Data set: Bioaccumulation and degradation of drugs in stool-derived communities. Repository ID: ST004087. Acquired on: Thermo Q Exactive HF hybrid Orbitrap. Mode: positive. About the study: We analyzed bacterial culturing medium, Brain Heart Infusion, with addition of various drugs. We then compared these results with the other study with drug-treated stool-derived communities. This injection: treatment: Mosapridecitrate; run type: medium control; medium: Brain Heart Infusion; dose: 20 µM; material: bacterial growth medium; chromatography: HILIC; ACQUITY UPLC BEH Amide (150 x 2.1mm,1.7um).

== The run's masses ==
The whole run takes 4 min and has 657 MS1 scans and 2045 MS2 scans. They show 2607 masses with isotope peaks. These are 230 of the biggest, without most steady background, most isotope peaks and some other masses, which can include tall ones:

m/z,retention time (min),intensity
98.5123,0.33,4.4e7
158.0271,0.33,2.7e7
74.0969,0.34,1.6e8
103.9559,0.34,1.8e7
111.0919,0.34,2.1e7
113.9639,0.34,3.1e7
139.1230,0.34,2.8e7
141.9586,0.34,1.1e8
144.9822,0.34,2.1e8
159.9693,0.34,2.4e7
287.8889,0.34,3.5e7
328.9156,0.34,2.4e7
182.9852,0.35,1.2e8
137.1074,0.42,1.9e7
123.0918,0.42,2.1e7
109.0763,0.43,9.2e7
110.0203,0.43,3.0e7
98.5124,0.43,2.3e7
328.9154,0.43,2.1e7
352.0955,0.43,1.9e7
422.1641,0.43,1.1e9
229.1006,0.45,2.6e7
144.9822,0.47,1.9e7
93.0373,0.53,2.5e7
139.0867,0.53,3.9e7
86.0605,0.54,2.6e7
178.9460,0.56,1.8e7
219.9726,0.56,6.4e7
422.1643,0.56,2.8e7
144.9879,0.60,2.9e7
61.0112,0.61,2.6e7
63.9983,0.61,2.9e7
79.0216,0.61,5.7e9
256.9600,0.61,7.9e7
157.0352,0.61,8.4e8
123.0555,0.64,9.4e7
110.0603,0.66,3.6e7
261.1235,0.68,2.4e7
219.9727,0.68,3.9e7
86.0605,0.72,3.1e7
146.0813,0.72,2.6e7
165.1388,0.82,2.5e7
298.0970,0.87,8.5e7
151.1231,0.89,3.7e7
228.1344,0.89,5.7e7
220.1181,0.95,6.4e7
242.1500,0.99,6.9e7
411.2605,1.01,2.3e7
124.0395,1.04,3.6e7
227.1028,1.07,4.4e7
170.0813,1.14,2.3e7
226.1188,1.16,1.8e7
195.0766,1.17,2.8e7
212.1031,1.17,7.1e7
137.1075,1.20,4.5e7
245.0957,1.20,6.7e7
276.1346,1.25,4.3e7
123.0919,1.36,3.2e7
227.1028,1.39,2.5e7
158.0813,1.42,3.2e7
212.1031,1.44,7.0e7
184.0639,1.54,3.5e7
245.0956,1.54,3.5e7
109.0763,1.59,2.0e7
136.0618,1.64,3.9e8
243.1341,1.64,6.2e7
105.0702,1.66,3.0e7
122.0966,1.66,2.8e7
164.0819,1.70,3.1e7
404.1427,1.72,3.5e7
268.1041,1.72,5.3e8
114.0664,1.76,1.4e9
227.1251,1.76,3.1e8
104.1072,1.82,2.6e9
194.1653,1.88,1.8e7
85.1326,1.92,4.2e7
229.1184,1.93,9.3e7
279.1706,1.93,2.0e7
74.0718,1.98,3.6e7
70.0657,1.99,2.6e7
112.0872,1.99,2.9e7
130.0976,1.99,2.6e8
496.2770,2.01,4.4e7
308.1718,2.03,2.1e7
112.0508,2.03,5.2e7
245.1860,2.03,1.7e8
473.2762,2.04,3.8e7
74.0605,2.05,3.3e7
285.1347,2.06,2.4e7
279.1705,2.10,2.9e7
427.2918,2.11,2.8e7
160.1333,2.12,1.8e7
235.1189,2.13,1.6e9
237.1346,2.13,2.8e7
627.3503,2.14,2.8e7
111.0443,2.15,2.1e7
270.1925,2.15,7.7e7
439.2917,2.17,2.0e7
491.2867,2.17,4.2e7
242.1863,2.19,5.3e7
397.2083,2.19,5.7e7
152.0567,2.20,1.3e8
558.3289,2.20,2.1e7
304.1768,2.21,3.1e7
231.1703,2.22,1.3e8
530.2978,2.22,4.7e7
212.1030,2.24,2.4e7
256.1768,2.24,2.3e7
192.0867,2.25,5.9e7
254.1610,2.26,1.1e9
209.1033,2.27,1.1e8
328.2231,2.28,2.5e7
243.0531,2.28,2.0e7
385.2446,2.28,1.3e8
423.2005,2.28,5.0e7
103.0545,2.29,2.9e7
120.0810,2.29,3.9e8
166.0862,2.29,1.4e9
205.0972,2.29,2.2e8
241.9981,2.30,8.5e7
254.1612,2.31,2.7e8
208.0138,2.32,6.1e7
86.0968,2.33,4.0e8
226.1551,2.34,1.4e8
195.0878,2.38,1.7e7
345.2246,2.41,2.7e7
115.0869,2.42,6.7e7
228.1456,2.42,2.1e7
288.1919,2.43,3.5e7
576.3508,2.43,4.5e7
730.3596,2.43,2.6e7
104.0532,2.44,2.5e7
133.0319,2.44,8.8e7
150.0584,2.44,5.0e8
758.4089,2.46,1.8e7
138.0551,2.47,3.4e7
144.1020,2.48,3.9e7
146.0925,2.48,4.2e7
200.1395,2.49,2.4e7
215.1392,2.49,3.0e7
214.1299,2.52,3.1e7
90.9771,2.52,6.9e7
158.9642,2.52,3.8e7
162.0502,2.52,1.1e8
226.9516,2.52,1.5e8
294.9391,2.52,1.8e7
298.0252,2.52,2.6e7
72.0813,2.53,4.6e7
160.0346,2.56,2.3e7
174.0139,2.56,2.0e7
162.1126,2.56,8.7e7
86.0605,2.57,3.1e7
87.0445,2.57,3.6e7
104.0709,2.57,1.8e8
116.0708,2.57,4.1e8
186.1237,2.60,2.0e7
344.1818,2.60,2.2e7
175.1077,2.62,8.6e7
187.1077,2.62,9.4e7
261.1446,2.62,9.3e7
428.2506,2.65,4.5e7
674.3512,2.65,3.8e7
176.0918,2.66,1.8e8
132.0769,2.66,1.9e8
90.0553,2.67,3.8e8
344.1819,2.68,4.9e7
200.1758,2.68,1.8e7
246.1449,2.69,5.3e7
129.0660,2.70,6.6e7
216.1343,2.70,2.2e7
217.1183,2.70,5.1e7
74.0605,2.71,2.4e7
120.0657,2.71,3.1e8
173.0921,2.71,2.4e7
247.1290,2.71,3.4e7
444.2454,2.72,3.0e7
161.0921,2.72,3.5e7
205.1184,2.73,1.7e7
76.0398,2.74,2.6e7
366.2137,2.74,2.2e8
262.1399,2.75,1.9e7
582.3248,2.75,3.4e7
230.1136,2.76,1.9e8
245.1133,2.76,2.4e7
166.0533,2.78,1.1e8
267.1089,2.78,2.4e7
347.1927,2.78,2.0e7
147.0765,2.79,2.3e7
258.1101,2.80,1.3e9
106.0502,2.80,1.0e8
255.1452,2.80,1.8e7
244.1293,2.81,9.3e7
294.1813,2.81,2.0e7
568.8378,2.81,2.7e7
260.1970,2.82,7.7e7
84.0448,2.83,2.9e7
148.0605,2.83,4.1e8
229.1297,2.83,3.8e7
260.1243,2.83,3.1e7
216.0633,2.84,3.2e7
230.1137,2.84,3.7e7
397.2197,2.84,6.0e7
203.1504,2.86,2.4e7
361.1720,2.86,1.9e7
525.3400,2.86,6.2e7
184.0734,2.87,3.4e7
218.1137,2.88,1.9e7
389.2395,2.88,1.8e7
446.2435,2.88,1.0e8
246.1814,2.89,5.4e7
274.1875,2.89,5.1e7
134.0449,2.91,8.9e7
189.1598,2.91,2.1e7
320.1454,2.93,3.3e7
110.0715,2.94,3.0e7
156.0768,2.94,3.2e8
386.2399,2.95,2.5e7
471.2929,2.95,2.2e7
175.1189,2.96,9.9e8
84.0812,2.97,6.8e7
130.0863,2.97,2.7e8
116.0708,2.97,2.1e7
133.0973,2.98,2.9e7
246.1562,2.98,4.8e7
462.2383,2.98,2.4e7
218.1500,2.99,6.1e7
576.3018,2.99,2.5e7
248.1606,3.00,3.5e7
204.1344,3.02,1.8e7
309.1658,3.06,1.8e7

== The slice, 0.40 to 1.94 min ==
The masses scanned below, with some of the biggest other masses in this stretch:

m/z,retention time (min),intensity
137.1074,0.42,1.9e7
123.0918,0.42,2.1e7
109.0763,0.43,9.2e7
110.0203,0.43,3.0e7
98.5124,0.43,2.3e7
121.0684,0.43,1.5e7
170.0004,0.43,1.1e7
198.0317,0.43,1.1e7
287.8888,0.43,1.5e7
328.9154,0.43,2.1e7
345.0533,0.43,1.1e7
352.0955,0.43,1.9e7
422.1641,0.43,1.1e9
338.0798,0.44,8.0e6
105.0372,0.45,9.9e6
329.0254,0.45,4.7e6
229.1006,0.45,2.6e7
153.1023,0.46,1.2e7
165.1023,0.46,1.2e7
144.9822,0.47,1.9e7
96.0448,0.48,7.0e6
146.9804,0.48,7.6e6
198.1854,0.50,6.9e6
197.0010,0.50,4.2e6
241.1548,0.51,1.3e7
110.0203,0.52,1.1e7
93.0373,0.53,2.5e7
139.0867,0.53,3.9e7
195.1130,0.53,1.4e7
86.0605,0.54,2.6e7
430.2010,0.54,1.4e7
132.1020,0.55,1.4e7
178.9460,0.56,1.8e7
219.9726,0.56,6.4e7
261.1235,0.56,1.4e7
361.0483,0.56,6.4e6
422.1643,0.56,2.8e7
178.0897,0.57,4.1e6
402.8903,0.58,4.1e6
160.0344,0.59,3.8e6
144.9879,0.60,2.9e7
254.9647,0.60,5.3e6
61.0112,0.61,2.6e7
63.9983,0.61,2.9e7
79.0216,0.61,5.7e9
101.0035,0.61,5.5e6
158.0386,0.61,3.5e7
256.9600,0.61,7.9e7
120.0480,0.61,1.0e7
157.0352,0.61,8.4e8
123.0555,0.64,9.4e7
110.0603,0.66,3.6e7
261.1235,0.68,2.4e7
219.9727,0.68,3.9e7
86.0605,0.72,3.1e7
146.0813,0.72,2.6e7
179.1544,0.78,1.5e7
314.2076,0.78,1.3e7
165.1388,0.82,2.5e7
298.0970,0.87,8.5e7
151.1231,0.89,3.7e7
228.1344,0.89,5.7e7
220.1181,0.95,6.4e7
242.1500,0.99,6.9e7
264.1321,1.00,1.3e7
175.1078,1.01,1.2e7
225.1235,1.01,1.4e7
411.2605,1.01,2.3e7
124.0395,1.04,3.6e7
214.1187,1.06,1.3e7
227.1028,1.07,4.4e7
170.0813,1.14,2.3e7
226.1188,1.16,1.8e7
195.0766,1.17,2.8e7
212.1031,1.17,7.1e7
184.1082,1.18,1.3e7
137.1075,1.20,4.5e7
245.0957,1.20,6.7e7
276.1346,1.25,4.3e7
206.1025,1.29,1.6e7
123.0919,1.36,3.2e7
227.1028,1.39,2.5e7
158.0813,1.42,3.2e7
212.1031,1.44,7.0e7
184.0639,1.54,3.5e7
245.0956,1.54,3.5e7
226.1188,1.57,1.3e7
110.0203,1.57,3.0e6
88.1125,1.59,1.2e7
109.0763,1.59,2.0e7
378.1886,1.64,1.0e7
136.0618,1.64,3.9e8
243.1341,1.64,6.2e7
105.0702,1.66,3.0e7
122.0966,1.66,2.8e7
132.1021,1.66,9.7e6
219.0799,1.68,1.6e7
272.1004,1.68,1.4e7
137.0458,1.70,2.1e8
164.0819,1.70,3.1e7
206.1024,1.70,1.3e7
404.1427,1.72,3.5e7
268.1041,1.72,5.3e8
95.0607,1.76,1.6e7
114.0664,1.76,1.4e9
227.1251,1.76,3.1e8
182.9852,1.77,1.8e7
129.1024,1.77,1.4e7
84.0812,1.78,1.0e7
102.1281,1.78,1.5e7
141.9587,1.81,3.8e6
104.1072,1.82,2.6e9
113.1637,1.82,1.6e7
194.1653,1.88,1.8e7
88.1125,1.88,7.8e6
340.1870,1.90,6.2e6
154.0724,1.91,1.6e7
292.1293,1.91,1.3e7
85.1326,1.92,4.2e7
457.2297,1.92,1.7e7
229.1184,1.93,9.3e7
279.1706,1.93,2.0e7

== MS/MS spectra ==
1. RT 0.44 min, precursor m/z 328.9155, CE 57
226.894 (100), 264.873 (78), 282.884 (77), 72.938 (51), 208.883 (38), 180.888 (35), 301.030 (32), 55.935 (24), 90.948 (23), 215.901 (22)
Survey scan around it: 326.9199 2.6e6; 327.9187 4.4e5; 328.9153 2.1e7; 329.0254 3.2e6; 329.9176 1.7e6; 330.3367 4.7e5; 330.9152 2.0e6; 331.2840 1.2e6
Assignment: Likely inorganic or metal-containing ion. (p = 0.80)

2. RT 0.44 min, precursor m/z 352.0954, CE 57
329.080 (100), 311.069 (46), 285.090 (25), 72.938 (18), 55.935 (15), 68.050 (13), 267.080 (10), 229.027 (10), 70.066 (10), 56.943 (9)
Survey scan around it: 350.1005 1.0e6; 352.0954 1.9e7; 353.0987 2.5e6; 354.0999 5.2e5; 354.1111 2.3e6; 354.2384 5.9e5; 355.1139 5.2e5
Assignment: Probably not a sample metabolite as such: iron adduct ion, FeC14H22N3O4+. (p = 0.87)

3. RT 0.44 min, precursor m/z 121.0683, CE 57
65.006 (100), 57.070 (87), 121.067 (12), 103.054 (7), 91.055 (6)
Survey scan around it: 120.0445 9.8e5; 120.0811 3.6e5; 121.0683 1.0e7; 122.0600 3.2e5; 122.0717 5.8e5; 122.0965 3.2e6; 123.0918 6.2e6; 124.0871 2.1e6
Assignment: Ion C5H13OS+, likely [M+H]+ of C5H12OS; structure open. (p = 0.97).
Structure candidates for C5H12OS [M+H]+, most likely first:
  2-methyl-2-methylsulfinylpropane, CS(=O)C(C)(C)C: 18%
  something else: 82%

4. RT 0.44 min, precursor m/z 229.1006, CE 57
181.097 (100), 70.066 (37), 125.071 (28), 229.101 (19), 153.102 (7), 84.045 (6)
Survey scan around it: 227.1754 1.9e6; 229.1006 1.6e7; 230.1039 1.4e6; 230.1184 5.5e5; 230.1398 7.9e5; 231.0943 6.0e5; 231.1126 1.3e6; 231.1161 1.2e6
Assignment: Neutral losses: CH4S to 181.097. [M+H]+ of C10H16N2O2S; a weak lead is cyclo(methionylpropyl), CSCCC1NC(=O)C2CCCN2C1=O or something close to it. (p = 0.60)

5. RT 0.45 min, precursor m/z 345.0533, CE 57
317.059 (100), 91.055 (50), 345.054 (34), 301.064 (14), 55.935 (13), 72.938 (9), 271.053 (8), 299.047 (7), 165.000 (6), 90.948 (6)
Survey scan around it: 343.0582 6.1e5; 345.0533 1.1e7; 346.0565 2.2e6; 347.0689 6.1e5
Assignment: Neutral losses: CO to 317.059, CO2 to 301.064. Small ions: 91.055 C7H7+. No confident formula. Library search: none.

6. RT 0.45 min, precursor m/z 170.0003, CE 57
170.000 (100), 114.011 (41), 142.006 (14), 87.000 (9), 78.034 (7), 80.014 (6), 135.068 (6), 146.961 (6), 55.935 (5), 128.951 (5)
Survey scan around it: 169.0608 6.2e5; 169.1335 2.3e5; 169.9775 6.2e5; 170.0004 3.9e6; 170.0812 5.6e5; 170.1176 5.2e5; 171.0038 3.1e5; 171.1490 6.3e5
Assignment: Neutral losses: CO to 142.006. Ion C7H5ClNO2+, likely [M+H]+ of C7H4ClNO2; structure open. (p = 0.90).
Structure candidates for C7H4ClNO2 [M+H]+, most likely first:
  chlorzoxazone, Oc1nc2cc(Cl)ccc2o1: 26%
  something else: 74%

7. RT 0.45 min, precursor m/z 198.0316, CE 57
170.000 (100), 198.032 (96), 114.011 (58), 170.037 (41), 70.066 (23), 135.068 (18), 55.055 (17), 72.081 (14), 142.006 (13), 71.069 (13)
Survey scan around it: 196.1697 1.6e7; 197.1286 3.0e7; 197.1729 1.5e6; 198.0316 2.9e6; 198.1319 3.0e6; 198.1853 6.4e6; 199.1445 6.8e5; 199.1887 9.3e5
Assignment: Neutral losses: CO to 170.037, C2H4 to 170.000. Best ion formula, uncertain: C9H9ClNO2+. (p = 0.53) The spectrum may be mixed.

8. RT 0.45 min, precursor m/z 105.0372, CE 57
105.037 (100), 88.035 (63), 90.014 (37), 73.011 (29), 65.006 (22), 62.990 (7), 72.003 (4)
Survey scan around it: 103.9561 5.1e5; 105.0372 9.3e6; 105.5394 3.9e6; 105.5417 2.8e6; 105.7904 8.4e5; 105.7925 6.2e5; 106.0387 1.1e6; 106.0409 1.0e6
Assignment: Neutral losses: CH4O to 73.011, C3H6 to 62.990. Ion C4H9OS+, likely [M+H]+ of C4H8OS; structure open. (p = 0.90)

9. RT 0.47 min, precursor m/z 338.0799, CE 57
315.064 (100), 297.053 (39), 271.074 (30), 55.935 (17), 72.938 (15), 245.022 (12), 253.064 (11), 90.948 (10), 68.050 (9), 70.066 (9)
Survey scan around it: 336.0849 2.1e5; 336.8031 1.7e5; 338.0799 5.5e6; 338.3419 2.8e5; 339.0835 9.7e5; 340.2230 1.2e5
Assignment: Probably not a sample metabolite as such: iron adduct ion, FeC13H20N3O4+. (p = 0.77)

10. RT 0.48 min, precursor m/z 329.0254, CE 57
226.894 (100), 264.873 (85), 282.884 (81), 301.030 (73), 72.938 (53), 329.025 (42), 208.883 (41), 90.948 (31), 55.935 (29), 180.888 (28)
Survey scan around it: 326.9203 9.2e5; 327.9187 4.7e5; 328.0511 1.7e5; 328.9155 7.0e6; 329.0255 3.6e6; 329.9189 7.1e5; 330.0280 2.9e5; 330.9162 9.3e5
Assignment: Likely inorganic or metal-containing ion. (p = 0.80) The spectrum may be mixed.

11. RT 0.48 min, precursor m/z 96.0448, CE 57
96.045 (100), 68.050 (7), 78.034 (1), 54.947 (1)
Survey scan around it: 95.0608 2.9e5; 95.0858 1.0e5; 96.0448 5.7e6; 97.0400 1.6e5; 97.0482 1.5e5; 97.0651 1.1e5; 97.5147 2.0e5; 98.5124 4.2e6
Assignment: Neutral losses: CO to 68.050. [M+H]+ of C5H5NO; best candidate, uncertain: 3-hydroxypyridine, Oc1cccnc1. (p = 0.52).
Structure candidates for C5H5NO [M+H]+, most likely first:
  3-hydroxypyridine, Oc1cccnc1: 52%
  4-Pyridinol, O=c1cc[nH]cc1: 10%
  something else: 38%

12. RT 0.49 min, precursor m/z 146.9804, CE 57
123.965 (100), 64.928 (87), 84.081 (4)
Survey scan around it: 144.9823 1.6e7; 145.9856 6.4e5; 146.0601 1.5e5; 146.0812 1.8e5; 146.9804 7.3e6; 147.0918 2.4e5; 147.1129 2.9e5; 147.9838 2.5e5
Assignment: Likely inorganic or metal-containing ion. (p = 0.80)

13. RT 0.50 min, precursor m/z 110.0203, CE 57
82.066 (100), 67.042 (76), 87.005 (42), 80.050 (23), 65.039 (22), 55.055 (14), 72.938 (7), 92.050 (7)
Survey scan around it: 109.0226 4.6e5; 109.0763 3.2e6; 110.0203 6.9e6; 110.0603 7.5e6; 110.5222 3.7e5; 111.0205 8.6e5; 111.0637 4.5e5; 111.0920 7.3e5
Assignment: Likely inorganic or metal-containing ion. This scan alone may not settle the call. (p = 0.90) The spectrum may be mixed.

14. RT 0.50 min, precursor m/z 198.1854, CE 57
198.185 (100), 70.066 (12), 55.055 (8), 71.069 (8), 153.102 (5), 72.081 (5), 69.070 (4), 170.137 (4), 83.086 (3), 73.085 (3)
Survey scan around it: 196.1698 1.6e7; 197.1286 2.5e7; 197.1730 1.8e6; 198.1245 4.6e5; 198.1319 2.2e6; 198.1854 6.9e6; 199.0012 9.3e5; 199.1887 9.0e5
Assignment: [M+H]+ of C12H23NO; best candidate, uncertain: Azacyclotridecan-2-one, O=C1CCCCCCCCCCCN1. (p = 0.59).
Structure candidates, most likely first:
  Azacyclotridecan-2-one, O=C1CCCCCCCCCCCN1 as [M+H]+: 59%
  5-aminododecanoic acid, CCCCCCCC(N)CCCC(=O)O as [M+H-H2O]+: 3%
  something else: 38%

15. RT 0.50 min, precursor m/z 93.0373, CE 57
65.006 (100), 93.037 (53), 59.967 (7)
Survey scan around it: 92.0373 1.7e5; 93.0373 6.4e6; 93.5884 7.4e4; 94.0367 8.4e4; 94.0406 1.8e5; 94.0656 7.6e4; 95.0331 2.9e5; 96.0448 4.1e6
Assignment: Neutral losses: C2H4 to 65.006. [M+H]+ of C3H8OS; best candidate, uncertain: 1-methylsulfinylethane, CCS(C)=O. (p = 0.51).
Structure candidates for C3H8OS [M+H]+, most likely first:
  1-methylsulfinylethane, CCS(C)=O: 51%
  something else: 49%

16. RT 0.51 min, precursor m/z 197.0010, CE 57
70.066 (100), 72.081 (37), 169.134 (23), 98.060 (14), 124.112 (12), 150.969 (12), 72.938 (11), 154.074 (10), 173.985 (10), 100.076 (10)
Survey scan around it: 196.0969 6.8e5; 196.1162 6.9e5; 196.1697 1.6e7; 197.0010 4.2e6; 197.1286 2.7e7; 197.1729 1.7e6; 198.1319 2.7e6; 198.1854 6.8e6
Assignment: No confident formula. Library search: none. The spectrum may be mixed.

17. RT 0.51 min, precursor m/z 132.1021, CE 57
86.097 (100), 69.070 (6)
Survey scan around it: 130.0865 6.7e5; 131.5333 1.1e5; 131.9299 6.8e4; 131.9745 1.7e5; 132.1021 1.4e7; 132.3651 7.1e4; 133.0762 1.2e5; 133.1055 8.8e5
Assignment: Neutral losses: CH2O2 to 86.097. Ion C6H14NO2+, likely [M+H]+ of C6H13NO2; structure open. (p = 0.80) Likely class: Carboxylic acids and derivatives.

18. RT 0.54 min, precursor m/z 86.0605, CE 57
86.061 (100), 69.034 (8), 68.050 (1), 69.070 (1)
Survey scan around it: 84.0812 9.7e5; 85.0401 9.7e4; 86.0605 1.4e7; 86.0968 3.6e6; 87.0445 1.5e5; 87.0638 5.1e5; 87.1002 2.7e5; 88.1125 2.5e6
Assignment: Neutral losses: NH3 to 69.034, H2O to 68.050. [M+H]+ of C4H7NO; a weak lead is 2-Pyrrolidinone, OC1=NCCC1 or something close to it. (p = 0.67).
Structure candidates, most likely first:
  2-Pyrrolidinone, OC1=NCCC1 as [M+H]+: 44%
  gamma-Aminobutyric acid, NCCCC(=O)O as [M+H-H2O]+: 5%
  something else: 51%

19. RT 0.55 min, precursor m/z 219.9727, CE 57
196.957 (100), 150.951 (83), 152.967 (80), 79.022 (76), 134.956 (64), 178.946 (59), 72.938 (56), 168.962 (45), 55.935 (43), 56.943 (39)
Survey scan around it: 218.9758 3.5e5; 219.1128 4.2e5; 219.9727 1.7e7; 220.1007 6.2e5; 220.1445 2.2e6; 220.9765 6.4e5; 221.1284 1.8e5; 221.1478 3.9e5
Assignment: Likely inorganic or metal-containing ion. (p = 0.80)

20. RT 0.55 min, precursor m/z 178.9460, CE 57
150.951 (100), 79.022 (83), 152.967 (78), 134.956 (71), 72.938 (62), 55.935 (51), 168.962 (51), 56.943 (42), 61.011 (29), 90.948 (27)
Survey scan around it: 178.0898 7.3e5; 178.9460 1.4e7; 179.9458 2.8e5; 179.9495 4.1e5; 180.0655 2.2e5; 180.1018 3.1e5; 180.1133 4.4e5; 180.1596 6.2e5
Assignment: Likely inorganic or metal-containing ion. (p = 0.80)

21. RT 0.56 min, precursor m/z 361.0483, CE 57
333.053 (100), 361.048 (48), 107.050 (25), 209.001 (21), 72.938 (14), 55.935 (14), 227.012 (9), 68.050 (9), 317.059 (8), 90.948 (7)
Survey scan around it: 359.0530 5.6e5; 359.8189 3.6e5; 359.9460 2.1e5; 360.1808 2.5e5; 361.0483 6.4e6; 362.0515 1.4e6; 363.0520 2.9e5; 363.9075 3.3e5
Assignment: Probably not a sample metabolite as such: iron adduct ion, FeC15H17N2O5+. (p = 0.82)

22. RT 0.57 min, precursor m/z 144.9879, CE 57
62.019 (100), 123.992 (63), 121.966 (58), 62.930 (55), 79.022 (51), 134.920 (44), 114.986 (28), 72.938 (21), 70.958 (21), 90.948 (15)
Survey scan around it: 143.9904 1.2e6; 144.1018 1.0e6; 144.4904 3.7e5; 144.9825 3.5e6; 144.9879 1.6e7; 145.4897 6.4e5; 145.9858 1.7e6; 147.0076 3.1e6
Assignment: Likely inorganic or metal-containing ion. (p = 0.80)

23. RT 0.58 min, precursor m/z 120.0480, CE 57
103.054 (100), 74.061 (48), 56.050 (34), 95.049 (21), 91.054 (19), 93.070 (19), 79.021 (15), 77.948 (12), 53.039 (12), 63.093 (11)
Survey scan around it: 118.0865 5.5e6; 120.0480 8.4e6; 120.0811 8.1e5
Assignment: Ion formula C4H10NOS+; adduct and structure open. Another ion of the same compound would help confirm this.

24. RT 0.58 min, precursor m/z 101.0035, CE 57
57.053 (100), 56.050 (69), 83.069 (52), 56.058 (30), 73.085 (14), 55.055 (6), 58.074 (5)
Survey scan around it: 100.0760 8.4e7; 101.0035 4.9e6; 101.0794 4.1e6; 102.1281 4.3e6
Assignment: Best ion formula, uncertain: C2H6NaOS+. Another ion of the same compound would help confirm this.

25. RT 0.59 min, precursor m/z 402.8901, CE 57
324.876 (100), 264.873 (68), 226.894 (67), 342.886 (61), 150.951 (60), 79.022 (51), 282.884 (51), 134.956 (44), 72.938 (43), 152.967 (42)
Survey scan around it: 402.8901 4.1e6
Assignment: Likely inorganic or metal-containing ion. (p = 0.80)

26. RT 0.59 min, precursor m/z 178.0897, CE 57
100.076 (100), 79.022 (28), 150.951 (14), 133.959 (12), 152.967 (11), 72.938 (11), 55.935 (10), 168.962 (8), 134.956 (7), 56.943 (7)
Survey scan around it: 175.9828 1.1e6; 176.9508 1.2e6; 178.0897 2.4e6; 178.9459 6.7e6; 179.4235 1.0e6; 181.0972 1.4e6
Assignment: Ion C7H16NO2S+, likely [M+H]+ of C7H15NO2S; structure open. This scan alone may not settle the call. (p = 0.91)

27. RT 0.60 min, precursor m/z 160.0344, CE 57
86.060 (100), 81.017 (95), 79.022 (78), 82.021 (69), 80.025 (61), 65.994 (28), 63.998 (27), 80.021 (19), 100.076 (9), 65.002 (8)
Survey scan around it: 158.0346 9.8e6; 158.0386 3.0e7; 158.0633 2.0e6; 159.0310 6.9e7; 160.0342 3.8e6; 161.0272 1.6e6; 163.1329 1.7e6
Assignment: Small ions: 80.025 C3H2N3+. No confident formula. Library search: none.

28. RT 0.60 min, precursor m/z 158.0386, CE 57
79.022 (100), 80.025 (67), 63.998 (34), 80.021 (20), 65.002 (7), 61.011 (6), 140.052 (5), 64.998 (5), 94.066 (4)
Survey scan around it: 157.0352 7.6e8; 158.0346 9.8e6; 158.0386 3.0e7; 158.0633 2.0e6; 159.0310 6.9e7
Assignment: Ion formula C4H13O2S2+; adduct and structure open. What was isolated is the M+1 isotope of that ion. (p = 0.96)

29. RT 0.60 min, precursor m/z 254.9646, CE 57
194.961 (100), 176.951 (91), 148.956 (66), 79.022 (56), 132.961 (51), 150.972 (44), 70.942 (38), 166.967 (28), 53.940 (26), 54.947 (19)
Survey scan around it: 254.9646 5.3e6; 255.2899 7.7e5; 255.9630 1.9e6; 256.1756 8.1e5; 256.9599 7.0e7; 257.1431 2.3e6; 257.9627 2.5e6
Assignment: Likely inorganic or metal-containing ion. (p = 0.80)

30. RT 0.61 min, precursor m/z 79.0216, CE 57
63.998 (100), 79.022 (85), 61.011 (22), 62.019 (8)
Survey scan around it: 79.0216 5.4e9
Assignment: Neutral losses: H2O to 61.011. Best structure, with high confidence: Dimethyl sulfoxide, C[S+](C)[O-] (C2H6OS, [M+H]+). (p = 0.90).
Structure candidates for C2H6OS [M+H]+, most likely first:
  Dimethyl sulfoxide, C[S+](C)[O-]: 90%
  something else: 10%

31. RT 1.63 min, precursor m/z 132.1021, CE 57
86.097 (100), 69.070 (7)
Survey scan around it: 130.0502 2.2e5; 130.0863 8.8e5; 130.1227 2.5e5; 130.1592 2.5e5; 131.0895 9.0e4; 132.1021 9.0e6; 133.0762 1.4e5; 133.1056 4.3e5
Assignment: Neutral losses: CH2O2 to 86.097. Likely Leucine, CC(C)CC(N)C(=O)O or a close isomer (C6H13NO2, [M+H]+). (p = 0.78). Likely class: Carboxylic acids and derivatives.
Structure candidates for C6H13NO2 [M+H]+, most likely first:
  Leucine, CC(C)CC(N)C(=O)O: 41%
  something else: 59%

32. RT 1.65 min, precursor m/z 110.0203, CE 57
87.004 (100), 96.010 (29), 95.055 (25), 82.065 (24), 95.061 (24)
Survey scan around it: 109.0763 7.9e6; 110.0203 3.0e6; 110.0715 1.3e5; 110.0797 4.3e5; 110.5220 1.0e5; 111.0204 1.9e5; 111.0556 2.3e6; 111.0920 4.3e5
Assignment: Likely inorganic or metal-containing ion. This scan alone may not settle the call. (p = 0.90)

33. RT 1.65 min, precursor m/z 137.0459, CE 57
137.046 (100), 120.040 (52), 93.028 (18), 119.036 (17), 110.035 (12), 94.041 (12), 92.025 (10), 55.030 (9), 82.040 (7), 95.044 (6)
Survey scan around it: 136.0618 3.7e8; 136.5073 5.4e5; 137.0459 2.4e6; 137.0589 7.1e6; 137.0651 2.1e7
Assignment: Neutral losses: H2O to 119.036. Ion C5H5N4O+, likely [M+H]+ of C5H4N4O; structure open. The spectrum may be mixed.

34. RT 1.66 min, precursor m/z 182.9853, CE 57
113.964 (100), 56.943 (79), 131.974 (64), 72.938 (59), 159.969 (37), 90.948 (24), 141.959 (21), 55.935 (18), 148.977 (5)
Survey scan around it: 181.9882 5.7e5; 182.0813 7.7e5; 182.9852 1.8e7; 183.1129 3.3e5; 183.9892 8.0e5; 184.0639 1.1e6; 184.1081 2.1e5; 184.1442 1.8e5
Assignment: Likely inorganic or metal-containing ion. (p = 0.80)

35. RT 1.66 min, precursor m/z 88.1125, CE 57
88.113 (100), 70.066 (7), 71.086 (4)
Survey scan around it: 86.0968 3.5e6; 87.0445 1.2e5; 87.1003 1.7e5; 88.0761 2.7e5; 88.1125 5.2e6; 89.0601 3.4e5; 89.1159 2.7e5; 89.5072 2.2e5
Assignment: Neutral losses: NH3 to 71.086. Ion formula C5H14N+; adduct and structure open.

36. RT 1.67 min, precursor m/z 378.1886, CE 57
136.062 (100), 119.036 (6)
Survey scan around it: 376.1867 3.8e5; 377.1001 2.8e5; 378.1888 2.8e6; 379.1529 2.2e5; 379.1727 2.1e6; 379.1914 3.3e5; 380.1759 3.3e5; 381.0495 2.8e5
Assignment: Best ion formula, uncertain: C18H29NNaO6+. Another ion of the same compound would help confirm this. Some main peaks are unassigned, so the spectrum may be mixed.

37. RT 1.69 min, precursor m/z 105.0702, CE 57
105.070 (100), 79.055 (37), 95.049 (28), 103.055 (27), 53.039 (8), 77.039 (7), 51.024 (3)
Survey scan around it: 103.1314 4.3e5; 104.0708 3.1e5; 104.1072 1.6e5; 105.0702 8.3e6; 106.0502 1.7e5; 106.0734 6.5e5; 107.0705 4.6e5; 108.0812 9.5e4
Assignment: Neutral losses: C2H4 to 77.039. Ion formula C8H9+; adduct and structure open.

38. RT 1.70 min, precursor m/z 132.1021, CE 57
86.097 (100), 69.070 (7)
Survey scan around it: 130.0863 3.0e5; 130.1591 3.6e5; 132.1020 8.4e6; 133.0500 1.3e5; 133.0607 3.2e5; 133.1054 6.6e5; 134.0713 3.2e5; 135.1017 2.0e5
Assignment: Neutral losses: CH2O2 to 86.097. Ion C6H14NO2+, likely [M+H]+ of C6H13NO2; structure open. (p = 0.90). Likely class: Carboxylic acids and derivatives.
Structure candidates for C6H13NO2 [M+H]+, most likely first:
  Leucine, CC(C)CC(N)C(=O)O: 34%
  Norleucine, CCCCC(N)C(=O)O: 7%
  Isoleucine, CCC(C)C(N)C(=O)O: 4%
  something else: 55%

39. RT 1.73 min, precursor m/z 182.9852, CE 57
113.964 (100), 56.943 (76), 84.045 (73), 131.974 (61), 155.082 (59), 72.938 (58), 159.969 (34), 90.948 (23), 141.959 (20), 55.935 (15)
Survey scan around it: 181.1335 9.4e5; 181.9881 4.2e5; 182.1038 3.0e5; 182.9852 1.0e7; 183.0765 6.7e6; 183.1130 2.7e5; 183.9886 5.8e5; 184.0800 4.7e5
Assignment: Likely inorganic or metal-containing ion. (p = 0.80)

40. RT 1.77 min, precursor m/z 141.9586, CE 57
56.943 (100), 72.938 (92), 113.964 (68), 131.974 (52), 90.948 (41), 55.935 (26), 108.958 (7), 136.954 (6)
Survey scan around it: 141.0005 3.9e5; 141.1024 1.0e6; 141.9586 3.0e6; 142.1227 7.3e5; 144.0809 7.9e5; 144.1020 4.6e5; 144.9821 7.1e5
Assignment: Likely inorganic or metal-containing ion. (p = 0.80)

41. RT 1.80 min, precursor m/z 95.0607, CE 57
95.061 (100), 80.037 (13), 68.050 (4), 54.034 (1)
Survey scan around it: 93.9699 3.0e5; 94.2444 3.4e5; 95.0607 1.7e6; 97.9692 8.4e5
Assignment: Neutral losses: HCN to 68.050. Ion C5H7N2+, likely [M+H]+ of C5H6N2; structure open. (p = 0.88).
Structure candidates for C5H6N2 [M+H]+, most likely first:
  2-methylpyrazine, Cc1cnccn1: 30%
  something else: 70%

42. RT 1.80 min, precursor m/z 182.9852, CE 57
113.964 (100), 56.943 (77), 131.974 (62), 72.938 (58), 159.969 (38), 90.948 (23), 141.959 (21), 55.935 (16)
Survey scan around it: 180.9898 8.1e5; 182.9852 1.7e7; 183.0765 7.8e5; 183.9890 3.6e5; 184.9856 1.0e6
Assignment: Likely inorganic or metal-containing ion. (p = 0.80)

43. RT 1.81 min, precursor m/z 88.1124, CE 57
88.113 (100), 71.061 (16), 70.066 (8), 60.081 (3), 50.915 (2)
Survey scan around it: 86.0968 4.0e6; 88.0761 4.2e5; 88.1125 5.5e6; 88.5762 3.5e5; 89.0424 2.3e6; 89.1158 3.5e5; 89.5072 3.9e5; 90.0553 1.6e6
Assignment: Neutral losses: C2H4 to 60.081. Ion formula C5H14N+; adduct and structure open. This scan alone may not settle the call.

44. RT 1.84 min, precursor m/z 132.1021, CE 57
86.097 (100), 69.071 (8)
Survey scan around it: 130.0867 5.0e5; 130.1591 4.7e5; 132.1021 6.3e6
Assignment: Neutral losses: CH2O2 to 86.097. Ion C6H14NO2+, likely [M+H]+ of C6H13NO2; structure open. (p = 0.87). Likely class: Carboxylic acids and derivatives.
Structure candidates for C6H13NO2 [M+H]+, most likely first:
  Leucine, CC(C)CC(N)C(=O)O: 34%
  Isoleucine, CCC(C)C(N)C(=O)O: 9%
  Norleucine, CCCCC(N)C(=O)O: 3%
  something else: 54%

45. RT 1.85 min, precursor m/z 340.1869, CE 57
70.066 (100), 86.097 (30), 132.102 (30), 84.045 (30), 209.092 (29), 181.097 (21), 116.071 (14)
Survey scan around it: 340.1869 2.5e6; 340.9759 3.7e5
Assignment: [M+H]+ of C16H25N3O5; a weak lead is CCC(C)C(NC(=O)C1CCC(=O)N1)C(=O)N1CCCC1C(=O)O or something close to it. (p = 0.51).
Structure candidates for C16H25N3O5 [M+H]+, most likely first:
  CCC(C)C(NC(=O)C1CCC(=O)N1)C(=O)N1CCCC1C(=O)O: 6%
  CC(C)CC(NC(=O)C1CCCN1C(=O)C1CCC(=O)N1)C(=O)O (in silico): 3%
  CCC(C)C(NC(=O)C1CCCN1C(=O)C1CCC(=O)N1)C(=O)O (in silico): 3%
  something else: 88%

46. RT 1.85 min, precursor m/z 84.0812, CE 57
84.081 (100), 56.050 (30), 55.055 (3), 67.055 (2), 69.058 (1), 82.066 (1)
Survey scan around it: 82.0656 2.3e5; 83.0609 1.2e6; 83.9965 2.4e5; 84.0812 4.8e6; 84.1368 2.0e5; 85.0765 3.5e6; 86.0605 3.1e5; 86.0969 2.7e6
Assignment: Neutral losses: C2H4 to 56.050. Small ions: 67.055 C5H7+, 56.050 C3H6N+. No confident formula. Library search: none.

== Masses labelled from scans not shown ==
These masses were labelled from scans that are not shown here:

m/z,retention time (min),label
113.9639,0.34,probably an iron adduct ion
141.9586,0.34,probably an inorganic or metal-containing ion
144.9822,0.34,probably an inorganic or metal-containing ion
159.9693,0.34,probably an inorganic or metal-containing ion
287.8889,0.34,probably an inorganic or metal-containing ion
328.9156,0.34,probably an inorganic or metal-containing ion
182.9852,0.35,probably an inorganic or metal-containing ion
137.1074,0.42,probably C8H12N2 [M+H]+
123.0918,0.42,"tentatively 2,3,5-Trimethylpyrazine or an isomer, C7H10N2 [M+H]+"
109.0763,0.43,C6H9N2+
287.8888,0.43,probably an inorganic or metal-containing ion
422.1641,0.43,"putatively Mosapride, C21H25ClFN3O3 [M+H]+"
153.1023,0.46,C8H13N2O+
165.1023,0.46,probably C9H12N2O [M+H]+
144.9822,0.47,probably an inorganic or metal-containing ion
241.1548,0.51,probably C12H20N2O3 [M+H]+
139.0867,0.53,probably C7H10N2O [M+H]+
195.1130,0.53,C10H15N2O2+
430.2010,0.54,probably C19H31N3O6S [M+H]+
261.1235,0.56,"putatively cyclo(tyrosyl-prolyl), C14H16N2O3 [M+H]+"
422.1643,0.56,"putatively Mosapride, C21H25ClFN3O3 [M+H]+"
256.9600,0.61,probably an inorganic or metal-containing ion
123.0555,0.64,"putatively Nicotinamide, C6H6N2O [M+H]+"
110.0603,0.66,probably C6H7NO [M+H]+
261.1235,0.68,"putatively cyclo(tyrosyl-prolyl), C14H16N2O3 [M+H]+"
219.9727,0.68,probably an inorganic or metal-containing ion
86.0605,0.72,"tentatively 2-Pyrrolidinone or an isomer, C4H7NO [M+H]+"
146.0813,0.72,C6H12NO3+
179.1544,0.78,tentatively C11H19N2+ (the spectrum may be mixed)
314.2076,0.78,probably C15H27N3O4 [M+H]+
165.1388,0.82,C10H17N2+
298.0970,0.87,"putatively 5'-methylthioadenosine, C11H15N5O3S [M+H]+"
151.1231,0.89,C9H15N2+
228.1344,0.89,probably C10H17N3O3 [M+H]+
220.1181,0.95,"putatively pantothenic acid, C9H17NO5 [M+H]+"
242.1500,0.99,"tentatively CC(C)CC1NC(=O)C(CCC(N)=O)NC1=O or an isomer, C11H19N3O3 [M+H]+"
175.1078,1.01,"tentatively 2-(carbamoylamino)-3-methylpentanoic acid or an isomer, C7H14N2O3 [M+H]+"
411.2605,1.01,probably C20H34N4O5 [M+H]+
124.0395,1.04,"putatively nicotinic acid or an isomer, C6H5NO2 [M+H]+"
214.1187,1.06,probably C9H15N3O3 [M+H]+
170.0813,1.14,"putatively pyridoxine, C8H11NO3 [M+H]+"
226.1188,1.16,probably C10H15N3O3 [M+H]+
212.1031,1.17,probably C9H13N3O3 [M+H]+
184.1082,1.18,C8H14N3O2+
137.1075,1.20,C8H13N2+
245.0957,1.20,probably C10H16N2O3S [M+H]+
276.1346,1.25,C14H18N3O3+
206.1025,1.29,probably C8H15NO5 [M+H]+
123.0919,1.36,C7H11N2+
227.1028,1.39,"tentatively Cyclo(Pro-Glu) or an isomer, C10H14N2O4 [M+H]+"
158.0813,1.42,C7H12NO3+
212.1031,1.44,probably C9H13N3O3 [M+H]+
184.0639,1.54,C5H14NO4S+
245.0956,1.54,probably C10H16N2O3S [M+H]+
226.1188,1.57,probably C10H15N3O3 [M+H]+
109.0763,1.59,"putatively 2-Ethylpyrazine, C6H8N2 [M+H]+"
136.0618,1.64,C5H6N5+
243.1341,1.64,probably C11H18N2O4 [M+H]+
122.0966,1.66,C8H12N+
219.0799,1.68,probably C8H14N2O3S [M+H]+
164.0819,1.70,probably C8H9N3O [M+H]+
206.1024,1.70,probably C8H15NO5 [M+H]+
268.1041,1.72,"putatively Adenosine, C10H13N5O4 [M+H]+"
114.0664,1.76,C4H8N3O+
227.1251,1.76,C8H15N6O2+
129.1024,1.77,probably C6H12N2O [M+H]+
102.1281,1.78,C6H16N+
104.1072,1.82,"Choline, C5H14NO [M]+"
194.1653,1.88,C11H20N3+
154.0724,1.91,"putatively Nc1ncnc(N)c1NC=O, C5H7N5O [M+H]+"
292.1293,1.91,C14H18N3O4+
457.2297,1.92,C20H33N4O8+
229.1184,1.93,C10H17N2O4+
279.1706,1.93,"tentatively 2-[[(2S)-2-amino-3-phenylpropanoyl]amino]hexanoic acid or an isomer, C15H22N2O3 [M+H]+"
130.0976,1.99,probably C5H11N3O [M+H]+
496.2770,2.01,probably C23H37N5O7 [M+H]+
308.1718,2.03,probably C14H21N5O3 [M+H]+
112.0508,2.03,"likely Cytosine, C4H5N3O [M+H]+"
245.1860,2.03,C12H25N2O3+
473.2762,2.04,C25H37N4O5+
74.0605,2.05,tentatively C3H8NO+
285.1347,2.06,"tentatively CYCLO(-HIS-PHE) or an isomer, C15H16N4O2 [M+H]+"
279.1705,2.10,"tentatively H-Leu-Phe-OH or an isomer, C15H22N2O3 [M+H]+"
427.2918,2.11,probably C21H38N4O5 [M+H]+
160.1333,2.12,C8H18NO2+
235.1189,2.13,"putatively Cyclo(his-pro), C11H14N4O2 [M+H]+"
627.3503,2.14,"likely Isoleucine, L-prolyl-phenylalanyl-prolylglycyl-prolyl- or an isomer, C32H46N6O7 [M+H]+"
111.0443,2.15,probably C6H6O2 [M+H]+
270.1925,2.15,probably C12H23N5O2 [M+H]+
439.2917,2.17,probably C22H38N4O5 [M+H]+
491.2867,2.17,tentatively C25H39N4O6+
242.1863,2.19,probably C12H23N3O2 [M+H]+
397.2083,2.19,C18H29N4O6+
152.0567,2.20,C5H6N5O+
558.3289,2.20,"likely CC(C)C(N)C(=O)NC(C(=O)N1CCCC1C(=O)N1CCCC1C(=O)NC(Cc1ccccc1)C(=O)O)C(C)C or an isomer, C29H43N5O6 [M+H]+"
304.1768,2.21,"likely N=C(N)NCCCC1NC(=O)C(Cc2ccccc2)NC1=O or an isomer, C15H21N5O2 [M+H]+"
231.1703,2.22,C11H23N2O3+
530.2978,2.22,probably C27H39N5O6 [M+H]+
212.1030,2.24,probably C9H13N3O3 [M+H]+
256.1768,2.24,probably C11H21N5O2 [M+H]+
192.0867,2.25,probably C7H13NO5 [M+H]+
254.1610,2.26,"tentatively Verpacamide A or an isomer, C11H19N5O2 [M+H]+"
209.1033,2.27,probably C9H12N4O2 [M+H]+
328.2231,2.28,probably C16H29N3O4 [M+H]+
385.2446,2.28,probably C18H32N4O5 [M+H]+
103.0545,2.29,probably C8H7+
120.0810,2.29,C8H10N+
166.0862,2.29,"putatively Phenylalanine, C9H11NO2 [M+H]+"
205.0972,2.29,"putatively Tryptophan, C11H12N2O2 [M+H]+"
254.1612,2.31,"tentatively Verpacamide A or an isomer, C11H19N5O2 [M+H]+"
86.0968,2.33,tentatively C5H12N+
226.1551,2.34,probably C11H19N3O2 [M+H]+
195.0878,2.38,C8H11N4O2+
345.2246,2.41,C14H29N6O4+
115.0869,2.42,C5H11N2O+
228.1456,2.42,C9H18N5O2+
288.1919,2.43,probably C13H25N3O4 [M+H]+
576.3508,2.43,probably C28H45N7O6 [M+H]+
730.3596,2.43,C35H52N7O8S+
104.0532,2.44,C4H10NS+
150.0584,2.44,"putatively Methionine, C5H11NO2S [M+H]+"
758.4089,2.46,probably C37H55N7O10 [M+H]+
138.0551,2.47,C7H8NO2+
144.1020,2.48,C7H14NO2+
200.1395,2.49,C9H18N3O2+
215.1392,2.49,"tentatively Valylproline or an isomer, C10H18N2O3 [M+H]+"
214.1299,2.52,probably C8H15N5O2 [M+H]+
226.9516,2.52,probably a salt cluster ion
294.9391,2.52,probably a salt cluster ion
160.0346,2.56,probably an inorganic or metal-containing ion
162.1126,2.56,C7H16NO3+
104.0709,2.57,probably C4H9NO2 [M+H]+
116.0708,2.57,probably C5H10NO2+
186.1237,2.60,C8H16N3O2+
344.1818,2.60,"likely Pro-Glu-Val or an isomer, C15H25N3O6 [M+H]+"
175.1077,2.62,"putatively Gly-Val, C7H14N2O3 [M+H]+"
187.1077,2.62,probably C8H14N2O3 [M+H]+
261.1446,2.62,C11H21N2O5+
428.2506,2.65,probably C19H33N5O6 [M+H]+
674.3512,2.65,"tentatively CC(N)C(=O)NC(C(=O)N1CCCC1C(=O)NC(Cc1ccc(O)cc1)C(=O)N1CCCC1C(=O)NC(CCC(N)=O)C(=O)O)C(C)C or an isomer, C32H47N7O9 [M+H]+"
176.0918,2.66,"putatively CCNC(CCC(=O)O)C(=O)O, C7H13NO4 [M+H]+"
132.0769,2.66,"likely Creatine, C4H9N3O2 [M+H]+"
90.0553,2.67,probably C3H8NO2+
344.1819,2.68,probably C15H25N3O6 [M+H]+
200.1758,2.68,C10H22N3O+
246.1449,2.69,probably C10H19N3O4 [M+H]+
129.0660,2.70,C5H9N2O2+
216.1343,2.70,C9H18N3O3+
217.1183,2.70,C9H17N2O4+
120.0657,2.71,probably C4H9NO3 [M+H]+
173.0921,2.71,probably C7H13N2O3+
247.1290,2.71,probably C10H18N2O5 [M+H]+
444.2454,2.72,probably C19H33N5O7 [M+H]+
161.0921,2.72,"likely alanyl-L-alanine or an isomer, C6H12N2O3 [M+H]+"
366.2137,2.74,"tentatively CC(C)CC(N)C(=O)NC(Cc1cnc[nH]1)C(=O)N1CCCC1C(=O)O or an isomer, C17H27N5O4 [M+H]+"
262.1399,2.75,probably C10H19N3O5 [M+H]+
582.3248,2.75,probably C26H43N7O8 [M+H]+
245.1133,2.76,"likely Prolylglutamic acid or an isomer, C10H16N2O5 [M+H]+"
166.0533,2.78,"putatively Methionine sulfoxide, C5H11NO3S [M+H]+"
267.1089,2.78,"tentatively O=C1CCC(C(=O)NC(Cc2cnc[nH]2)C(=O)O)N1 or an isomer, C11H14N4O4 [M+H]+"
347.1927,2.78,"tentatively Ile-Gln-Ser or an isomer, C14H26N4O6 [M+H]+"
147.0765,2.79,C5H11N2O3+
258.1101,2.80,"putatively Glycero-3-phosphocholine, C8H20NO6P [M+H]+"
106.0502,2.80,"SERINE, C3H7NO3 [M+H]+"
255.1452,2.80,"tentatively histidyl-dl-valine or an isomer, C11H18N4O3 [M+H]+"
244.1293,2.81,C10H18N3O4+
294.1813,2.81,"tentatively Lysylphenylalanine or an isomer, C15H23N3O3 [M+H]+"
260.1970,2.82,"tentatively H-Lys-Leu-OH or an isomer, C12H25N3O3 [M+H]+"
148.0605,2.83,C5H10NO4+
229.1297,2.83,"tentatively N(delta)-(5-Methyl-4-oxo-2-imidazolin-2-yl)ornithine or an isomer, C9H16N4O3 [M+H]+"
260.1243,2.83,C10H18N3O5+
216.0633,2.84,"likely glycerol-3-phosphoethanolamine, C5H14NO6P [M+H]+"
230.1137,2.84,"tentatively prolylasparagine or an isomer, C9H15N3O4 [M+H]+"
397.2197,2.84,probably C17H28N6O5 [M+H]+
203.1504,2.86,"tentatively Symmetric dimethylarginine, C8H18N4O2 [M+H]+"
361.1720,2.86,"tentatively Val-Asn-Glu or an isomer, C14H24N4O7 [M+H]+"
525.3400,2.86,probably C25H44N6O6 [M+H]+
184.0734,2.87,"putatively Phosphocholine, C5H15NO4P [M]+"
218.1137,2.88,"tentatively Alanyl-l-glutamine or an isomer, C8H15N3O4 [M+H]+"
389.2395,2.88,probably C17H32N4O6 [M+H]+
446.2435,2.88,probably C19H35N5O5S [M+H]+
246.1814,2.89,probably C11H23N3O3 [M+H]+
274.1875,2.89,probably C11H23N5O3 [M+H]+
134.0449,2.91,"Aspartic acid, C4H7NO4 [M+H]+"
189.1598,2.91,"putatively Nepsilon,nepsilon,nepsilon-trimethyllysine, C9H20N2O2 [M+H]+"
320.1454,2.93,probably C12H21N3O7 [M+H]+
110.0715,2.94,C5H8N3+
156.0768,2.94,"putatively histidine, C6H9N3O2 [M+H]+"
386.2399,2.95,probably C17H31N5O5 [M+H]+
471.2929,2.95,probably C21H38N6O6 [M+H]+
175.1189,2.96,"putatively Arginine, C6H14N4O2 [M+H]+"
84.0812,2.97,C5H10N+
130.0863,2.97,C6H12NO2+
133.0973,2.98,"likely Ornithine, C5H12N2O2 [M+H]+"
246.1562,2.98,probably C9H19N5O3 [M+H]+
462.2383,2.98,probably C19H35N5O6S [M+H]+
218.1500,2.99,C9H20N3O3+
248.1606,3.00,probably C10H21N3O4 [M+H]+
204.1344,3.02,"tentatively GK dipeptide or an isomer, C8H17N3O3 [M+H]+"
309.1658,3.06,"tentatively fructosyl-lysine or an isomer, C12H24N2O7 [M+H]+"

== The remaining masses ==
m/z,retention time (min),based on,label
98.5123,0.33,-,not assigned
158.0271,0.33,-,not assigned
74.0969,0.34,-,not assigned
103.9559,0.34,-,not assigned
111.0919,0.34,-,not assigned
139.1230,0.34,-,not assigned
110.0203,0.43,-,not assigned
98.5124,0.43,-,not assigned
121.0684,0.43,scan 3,probably C5H12OS [M+H]+
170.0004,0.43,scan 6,probably C7H4ClNO2 [M+H]+
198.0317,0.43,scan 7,tentatively C9H9ClNO2+ (the spectrum may be mixed)
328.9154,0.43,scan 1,probably an inorganic or metal-containing ion
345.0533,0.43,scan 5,not assigned
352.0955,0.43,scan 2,probably an iron adduct ion
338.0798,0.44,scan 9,probably an iron adduct ion
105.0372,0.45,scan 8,probably C4H8OS [M+H]+
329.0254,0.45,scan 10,probably an inorganic or metal-containing ion
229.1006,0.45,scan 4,"tentatively cyclo(methionylpropyl) or an isomer, C10H16N2O2S [M+H]+"
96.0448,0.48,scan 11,"tentatively 3-hydroxypyridine, C5H5NO [M+H]+"
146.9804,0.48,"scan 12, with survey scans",probably an isotope peak of 144.9822
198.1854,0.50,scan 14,"tentatively Azacyclotridecan-2-one, C12H23NO [M+H]+, usually a lab contaminant"
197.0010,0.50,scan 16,not assigned
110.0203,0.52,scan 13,probably an inorganic or metal-containing ion
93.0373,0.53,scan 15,"tentatively 1-methylsulfinylethane, C3H8OS [M+H]+"
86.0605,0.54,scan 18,"tentatively 2-Pyrrolidinone or an isomer, C4H7NO [M+H]+"
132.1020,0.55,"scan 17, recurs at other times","probably C6H13NO2 [M+H]+ (perhaps background, or a peak's tail)"
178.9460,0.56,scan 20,probably an inorganic or metal-containing ion
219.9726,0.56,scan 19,probably an inorganic or metal-containing ion
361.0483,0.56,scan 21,probably an iron adduct ion
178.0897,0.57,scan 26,probably C7H15NO2S [M+H]+
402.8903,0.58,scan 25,probably an inorganic or metal-containing ion
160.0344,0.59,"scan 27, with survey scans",probably an isotope peak of 157.0352
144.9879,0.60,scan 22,probably an inorganic or metal-containing ion
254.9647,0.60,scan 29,probably an inorganic or metal-containing ion
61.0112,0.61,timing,"probably [M+H-H2O]+ of the molecule that gives 79.0216 (Dimethyl sulfoxide), usually a lab contaminant"
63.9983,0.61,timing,"probably an in-source fragment of the molecule that gives 79.0216 (Dimethyl sulfoxide), usually a lab contaminant"
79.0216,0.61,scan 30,"Dimethyl sulfoxide, C2H6OS [M+H]+, usually a lab contaminant"
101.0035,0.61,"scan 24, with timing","probably [M+Na]+ of the molecule that gives 79.0216 (Dimethyl sulfoxide), usually a lab contaminant"
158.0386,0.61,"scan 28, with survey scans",probably an isotope peak of 157.0352
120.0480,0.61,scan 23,probably C4H10NOS+
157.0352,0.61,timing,"probably [2M+H]+ of the molecule that gives 79.0216 (Dimethyl sulfoxide), usually a lab contaminant"
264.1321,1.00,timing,probably [M+Na]+ of the molecule that gives 242.1500 (tentatively CC(C)CC1NC(=O)C(CCC(N)=O)NC1=O or an isomer)
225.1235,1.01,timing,probably [M+H-NH3]+ of the molecule that gives 242.1500 (tentatively CC(C)CC1NC(=O)C(CCC(N)=O)NC1=O or an isomer)
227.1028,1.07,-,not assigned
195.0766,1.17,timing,probably [M+H-NH3]+ of the molecule that gives 212.1031 (C9H13N3O3)
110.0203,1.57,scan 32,probably an inorganic or metal-containing ion
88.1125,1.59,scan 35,probably C5H14N+
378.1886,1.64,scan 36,tentatively C18H29NNaO6+ (the spectrum may be mixed)
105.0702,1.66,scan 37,probably C8H9+
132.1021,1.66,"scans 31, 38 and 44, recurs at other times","likely Leucine or an isomer, C6H13NO2 [M+H]+ (perhaps background, or a peak's tail)"
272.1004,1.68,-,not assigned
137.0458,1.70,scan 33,probably C5H4N4O [M+H]+ (the spectrum may be mixed)
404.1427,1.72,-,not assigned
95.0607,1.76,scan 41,probably C5H6N2 [M+H]+
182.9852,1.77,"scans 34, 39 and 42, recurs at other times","probably an inorganic or metal-containing ion (perhaps background, or a peak's tail)"
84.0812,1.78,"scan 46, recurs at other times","not assigned (perhaps background, or a peak's tail)"
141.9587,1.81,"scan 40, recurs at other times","probably an inorganic or metal-containing ion (perhaps background, or a peak's tail)"
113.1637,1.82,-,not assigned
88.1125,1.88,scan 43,probably C5H14N+
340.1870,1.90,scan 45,"tentatively CCC(C)C(NC(=O)C1CCC(=O)N1)C(=O)N1CCCC1C(=O)O or an isomer, C16H25N3O5 [M+H]+"
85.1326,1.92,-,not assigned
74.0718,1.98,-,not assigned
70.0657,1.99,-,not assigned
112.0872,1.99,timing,probably [M+H-H2O]+ of the molecule that gives 130.0976 (C5H11N3O)
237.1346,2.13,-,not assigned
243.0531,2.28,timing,probably [M+K]+ of the molecule that gives 205.0972 (putatively Tryptophan)
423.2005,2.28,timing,probably [M+K]+ of the molecule that gives 385.2446 (C18H32N4O5)
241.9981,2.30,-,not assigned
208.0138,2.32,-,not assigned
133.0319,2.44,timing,probably [M+H-NH3]+ of the molecule that gives 150.0584 (putatively Methionine)
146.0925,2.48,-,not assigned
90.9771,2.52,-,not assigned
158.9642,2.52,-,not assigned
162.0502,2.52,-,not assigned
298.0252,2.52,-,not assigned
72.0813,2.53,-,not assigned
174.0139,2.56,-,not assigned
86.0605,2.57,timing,probably [M+H-H2O]+ of the molecule that gives 104.0709 (C4H9NO2)
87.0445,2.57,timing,probably [M+H-NH3]+ of the molecule that gives 104.0709 (C4H9NO2)
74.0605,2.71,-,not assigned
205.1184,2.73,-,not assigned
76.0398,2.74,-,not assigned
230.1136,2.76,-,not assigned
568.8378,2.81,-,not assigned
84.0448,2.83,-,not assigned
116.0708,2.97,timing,probably [M+H-NH3]+ of the molecule that gives 133.0973 (likely Ornithine)
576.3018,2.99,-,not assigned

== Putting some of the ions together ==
- At 0.61 min, 5 masses probably come from one molecule, Dimethyl sulfoxide (C2H6OS), usually a lab contaminant: 79.0216 [M+H]+, 101.0035 [M+Na]+, 61.0112 [M+H-H2O]+, 157.0352 [2M+H]+ and 63.9983 fragment.
- At 0.99 min, 3 masses probably come from one molecule, tentatively CC(C)CC1NC(=O)C(CCC(N)=O)NC1=O or an isomer (C11H19N3O3): 242.1500 [M+H]+, 264.1321 [M+Na]+ and 225.1235 [M+H-NH3]+.
- At 1.17 min, 2 masses probably come from one molecule, C9H13N3O3: 212.1031 [M+H]+ and 195.0766 [M+H-NH3]+.
- At 1.99 min, 2 masses probably come from one molecule, C5H11N3O: 130.0976 [M+H]+ and 112.0872 [M+H-H2O]+.
- At 2.28 min, 2 masses probably come from one molecule, C18H32N4O5: 385.2446 [M+H]+ and 423.2005 [M+K]+.
- At 2.29 min, 2 masses probably come from one molecule, putatively Tryptophan (C11H12N2O2): 205.0972 [M+H]+ and 243.0531 [M+K]+.
- At 2.44 min, 2 masses probably come from one molecule, putatively Methionine (C5H11NO2S): 150.0584 [M+H]+ and 133.0319 [M+H-NH3]+.
- At 2.57 min, 3 masses probably come from one molecule, C4H9NO2: 104.0709 [M+H]+, 86.0605 [M+H-H2O]+ and 87.0445 [M+H-NH3]+.
- At 2.98 min, 2 masses probably come from one molecule, likely Ornithine (C5H12N2O2): 133.0973 [M+H]+ and 116.0708 [M+H-NH3]+.